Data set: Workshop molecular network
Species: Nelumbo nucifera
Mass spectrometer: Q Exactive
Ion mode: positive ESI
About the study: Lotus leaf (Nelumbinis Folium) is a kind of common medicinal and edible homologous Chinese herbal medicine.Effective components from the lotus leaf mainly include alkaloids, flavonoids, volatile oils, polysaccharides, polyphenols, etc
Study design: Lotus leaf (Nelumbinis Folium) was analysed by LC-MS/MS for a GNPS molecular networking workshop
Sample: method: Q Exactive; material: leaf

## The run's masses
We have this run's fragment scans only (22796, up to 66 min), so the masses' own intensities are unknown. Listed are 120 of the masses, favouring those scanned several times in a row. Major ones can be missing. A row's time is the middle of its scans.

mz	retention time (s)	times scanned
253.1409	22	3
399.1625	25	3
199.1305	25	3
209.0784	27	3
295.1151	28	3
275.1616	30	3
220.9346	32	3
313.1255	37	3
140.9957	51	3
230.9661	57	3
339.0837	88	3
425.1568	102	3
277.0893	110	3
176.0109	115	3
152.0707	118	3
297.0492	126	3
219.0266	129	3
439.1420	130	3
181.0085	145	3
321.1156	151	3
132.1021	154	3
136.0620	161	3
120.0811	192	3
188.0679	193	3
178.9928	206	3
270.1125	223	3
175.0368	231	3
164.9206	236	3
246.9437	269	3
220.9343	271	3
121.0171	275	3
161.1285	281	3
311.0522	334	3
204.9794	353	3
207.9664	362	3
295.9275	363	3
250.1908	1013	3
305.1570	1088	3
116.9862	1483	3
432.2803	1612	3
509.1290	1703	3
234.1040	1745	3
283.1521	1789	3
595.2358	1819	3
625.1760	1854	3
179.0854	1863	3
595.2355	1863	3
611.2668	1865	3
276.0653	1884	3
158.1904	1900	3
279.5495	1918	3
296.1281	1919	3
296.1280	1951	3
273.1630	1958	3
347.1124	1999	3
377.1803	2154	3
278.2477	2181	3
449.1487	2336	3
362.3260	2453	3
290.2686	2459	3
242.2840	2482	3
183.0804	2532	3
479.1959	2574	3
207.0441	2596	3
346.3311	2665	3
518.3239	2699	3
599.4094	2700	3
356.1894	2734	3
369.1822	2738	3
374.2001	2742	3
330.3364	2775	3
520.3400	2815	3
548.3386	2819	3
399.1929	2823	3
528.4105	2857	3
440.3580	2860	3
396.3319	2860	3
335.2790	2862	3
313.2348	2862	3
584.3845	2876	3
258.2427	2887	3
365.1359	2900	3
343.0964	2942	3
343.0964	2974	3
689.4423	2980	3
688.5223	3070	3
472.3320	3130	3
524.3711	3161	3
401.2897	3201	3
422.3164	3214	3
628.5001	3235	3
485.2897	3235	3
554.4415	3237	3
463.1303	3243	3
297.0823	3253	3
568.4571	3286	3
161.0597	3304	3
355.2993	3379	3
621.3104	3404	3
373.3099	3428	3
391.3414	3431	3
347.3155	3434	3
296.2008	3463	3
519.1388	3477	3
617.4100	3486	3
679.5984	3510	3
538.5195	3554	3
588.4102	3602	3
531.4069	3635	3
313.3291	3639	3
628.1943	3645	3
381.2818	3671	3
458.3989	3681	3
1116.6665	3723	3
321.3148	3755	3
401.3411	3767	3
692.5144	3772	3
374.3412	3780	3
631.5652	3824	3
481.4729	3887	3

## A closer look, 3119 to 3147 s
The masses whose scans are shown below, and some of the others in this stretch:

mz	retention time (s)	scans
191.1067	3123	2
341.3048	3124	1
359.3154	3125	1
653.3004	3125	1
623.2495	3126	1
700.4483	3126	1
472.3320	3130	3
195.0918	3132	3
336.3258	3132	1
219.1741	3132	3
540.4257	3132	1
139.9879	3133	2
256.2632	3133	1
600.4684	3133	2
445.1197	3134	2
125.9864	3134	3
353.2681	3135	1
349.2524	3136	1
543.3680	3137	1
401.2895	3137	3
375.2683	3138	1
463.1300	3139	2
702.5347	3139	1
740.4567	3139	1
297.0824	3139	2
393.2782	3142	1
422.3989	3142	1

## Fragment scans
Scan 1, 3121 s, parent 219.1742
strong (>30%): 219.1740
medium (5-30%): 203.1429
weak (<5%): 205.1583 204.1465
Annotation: Ion C15H23O+, likely [M+H]+ of C15H22O; structure open. Confidence 0.75.
Peaks: 203.1429 C14H19O+ (loss of CH4); 205.1583 C14H21O+ (loss of CH2); 219.1740 C15H23O+ precursor

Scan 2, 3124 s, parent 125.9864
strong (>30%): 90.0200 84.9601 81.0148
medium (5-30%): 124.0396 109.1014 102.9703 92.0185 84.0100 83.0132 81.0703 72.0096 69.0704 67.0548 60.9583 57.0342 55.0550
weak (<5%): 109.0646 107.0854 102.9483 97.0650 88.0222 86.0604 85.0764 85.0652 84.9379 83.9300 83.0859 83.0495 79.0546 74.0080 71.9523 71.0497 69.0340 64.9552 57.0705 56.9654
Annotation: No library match. No confident formula.

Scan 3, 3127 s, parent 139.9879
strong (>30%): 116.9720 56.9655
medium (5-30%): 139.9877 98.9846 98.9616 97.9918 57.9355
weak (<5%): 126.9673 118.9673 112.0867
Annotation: Reads as inorganic or metal-containing ion. Confidence 0.80.

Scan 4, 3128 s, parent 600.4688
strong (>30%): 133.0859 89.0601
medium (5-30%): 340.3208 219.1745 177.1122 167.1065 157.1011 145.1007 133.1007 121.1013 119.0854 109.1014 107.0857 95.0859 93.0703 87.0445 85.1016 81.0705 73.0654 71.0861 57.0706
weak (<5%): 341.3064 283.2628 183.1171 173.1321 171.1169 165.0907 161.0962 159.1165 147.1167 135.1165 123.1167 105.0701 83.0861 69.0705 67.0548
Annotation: [M+NH4]+ of C30H62O10; probably Polidocanol, CCCCCCCCCCCCOCCOCCOCCOCCOCCOCCOCCOCCOCCO or a near isomer. Confidence 0.77.
Peaks: 57.0706 C4H9+; 69.0705 C5H9+; 71.0861 C5H11+; 73.0654 C4H9O+; 81.0705 C6H9+; 85.1016 C6H13+; 87.0445 C4H7O2+; 89.0601 C4H9O2+; 93.0703 C7H9+; 95.0859 C7H11+; 105.0701 C8H9+; 107.0857 C8H11+; 109.1014 C8H13+; 119.0854 C9H11+; 121.1013 C9H13+; 123.1167 C9H15+; 133.0859 C6H13O3+; 133.1007 C10H13+; 135.1165 C10H15+; 145.1007 C11H13+; 157.1011 C12H13+; 159.1165 C12H15+; 165.0907 C10H13O2+; 167.1065 C10H15O2+; 173.1321 C13H17+; 177.1122 C8H17O4+; 219.1745 C15H23O+

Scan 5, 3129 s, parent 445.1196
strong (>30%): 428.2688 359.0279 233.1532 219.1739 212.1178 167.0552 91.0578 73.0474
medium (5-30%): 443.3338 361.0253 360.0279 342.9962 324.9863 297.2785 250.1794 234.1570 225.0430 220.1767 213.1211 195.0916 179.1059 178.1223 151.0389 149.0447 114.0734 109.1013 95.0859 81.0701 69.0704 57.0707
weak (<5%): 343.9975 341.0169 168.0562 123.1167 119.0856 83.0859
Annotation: Reads as siloxane background ion. Confidence 0.88.

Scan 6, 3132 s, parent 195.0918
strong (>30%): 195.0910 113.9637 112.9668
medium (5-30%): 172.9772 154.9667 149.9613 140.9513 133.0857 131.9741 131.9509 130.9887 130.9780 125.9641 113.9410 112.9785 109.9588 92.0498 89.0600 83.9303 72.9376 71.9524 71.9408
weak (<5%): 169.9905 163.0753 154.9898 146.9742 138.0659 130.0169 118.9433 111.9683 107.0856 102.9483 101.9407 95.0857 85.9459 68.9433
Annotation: Reads as inorganic or metal-containing ion. Confidence 0.80.

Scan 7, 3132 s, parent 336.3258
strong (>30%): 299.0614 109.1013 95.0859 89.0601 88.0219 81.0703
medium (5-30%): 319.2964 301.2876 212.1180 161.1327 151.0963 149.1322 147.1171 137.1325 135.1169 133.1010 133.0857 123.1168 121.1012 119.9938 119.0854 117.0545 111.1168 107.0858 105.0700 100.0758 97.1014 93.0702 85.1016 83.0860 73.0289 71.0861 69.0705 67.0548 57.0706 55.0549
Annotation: Ion formula C22H42NO+; adduct and structure open. Confidence 0.97.
Peaks: 55.0549 C4H7+; 57.0706 C4H9+; 67.0548 C5H7+; 69.0705 C5H9+; 71.0861 C5H11+; 81.0703 C6H9+; 83.0860 C6H11+; 85.1016 C6H13+; 93.0702 C7H9+; 95.0859 C7H11+; 97.1014 C7H13+; 100.0758 C5H10NO+; 105.0700 C8H9+; 107.0858 C8H11+; 109.1013 C8H13+; 111.1168 C8H15+; 119.0854 C9H11+; 121.1012 C9H13+; 123.1168 C9H15+; 133.1010 C10H13+; 135.1169 C10H15+; 137.1325 C10H17+ (loss of C12H25NO); 147.1171 C11H15+; 149.1322 C11H17+ (loss of C11H25NO); 161.1327 C12H17+

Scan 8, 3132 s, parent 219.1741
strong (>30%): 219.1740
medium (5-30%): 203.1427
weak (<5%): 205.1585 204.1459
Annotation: Ion C15H23O+, likely [M+H]+ of C15H22O; structure open. Confidence 0.76.
Peaks: 203.1427 C14H19O+ (loss of CH4); 205.1585 C14H21O+ (loss of CH2); 219.1740 C15H23O+ precursor

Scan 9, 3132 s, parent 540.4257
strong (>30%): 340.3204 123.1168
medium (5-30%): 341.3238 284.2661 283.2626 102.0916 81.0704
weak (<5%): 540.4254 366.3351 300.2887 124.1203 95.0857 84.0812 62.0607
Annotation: Ion C31H58NO6+, likely [M+H]+ of C31H57NO6; structure open. Confidence 0.81.
Possible structures for C31H57NO6 [M+H]+ (probability): CCCCCCCCCCCCCCCC(=O)OCCN1C(C)(C)CC(OC(=O)CCC(=O)O)CC1(C)C (in silico) 23%; something else 77%
Peaks: 81.0704 C6H9+; 102.0916 C5H12NO+; 123.1168 C9H15+; 283.2626 C18H35O2+; 340.3204 C21H42NO2+; 540.4254 C31H58NO6+ precursor

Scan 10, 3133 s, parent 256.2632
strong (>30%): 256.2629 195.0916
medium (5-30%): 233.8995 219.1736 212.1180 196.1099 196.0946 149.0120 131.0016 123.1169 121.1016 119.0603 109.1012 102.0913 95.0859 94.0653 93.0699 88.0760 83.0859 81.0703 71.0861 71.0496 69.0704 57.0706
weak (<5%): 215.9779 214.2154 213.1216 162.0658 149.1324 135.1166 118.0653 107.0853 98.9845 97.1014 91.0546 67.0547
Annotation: Ion C16H34NO+, likely [M+H]+ of C16H33NO; structure open.

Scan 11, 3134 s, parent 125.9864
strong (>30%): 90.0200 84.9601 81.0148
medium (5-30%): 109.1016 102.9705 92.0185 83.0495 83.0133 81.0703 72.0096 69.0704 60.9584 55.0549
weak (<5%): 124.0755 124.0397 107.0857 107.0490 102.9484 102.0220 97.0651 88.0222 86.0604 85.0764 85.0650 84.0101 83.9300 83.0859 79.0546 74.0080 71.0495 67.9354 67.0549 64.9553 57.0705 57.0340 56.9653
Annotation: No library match. No confident formula.

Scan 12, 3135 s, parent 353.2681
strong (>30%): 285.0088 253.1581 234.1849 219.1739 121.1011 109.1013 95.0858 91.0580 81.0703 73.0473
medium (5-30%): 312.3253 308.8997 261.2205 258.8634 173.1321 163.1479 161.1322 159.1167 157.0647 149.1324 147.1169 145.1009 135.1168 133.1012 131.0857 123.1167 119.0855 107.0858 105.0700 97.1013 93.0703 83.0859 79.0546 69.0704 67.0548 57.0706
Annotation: A weak lead: MG 18:3, C21H36O4, [M+H]+. Confidence 0.59.
Peaks: 57.0706 C4H9+; 67.0548 C5H7+; 69.0704 C5H9+; 79.0546 C6H7+; 81.0703 C6H9+; 83.0859 C6H11+; 93.0703 C7H9+; 95.0858 C7H11+; 97.1013 C7H13+; 105.0700 C8H9+; 107.0858 C8H11+; 109.1013 C8H13+; 119.0855 C9H11+; 121.1011 C9H13+; 123.1167 C9H15+; 131.0857 C10H11+; 133.1012 C10H13+; 135.1168 C10H15+; 145.1009 C11H13+; 147.1169 C11H15+; 149.1324 C11H17+; 157.0647 C11H9O+; 159.1167 C12H15+; 161.1322 C12H17+ (loss of C9H20O4); 163.1479 C12H19+ (loss of C9H18O4); 173.1321 C13H17+; 219.1739 C15H23O+ (loss of C6H14O3)

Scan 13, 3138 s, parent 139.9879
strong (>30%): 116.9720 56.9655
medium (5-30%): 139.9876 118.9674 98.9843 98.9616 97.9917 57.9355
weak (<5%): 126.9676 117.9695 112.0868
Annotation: Reads as inorganic or metal-containing ion. Confidence 0.80.

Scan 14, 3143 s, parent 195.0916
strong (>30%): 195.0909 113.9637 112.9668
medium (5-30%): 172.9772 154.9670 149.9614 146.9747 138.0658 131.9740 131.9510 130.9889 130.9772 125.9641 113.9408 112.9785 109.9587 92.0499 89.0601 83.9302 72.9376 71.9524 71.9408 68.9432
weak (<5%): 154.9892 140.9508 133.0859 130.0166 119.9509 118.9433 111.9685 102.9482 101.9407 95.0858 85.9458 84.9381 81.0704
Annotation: Reads as inorganic or metal-containing ion. Confidence 0.80.

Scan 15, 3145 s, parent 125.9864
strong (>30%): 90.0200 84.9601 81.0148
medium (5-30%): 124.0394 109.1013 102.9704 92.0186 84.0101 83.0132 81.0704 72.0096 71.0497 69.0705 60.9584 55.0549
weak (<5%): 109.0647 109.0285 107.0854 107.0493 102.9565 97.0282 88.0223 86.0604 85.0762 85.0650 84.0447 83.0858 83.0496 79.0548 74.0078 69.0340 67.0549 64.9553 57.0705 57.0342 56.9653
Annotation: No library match. No confident formula.

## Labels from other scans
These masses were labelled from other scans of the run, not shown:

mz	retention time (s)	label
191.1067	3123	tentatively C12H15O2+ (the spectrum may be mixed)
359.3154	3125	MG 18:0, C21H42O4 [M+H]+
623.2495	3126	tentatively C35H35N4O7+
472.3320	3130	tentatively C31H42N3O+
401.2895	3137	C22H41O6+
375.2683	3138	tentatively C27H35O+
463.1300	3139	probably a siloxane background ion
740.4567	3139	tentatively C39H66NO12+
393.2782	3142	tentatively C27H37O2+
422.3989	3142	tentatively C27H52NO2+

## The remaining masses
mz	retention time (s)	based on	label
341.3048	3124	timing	probably [M+H-H2O]+ of the molecule that gives 359.3154 (MG 18:0)
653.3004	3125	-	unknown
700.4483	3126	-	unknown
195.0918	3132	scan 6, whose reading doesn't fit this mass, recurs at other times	unknown (perhaps background, or a peak's tail)
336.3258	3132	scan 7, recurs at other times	C22H42NO+ (perhaps background, or a peak's tail)
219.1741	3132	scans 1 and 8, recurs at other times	probably C15H22O [M+H]+ (perhaps background, or a peak's tail)
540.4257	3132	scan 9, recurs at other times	probably C31H57NO6 [M+H]+ (perhaps background, or a peak's tail)
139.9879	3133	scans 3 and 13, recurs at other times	probably an inorganic or metal-containing ion (perhaps background, or a peak's tail)
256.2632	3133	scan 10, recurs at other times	probably C16H33NO [M+H]+ (perhaps background, or a peak's tail)
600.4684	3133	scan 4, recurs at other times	likely Polidocanol or an isomer, C30H62O10 [M+NH4]+, usually a lab contaminant (perhaps background, or a peak's tail)
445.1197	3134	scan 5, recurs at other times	probably a siloxane background ion (perhaps background, or a peak's tail)
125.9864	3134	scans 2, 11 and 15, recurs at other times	unknown (perhaps background, or a peak's tail)
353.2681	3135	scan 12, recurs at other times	tentatively MG 18:3, C21H36O4 [M+H]+ (perhaps background, or a peak's tail)
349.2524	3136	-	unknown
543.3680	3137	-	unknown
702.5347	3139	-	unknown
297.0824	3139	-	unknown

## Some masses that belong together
- At 3125 s, 2 masses probably come from one molecule, MG 18:0 (C21H42O4): 359.3154 [M+H]+ and 341.3048 [M+H-H2O]+.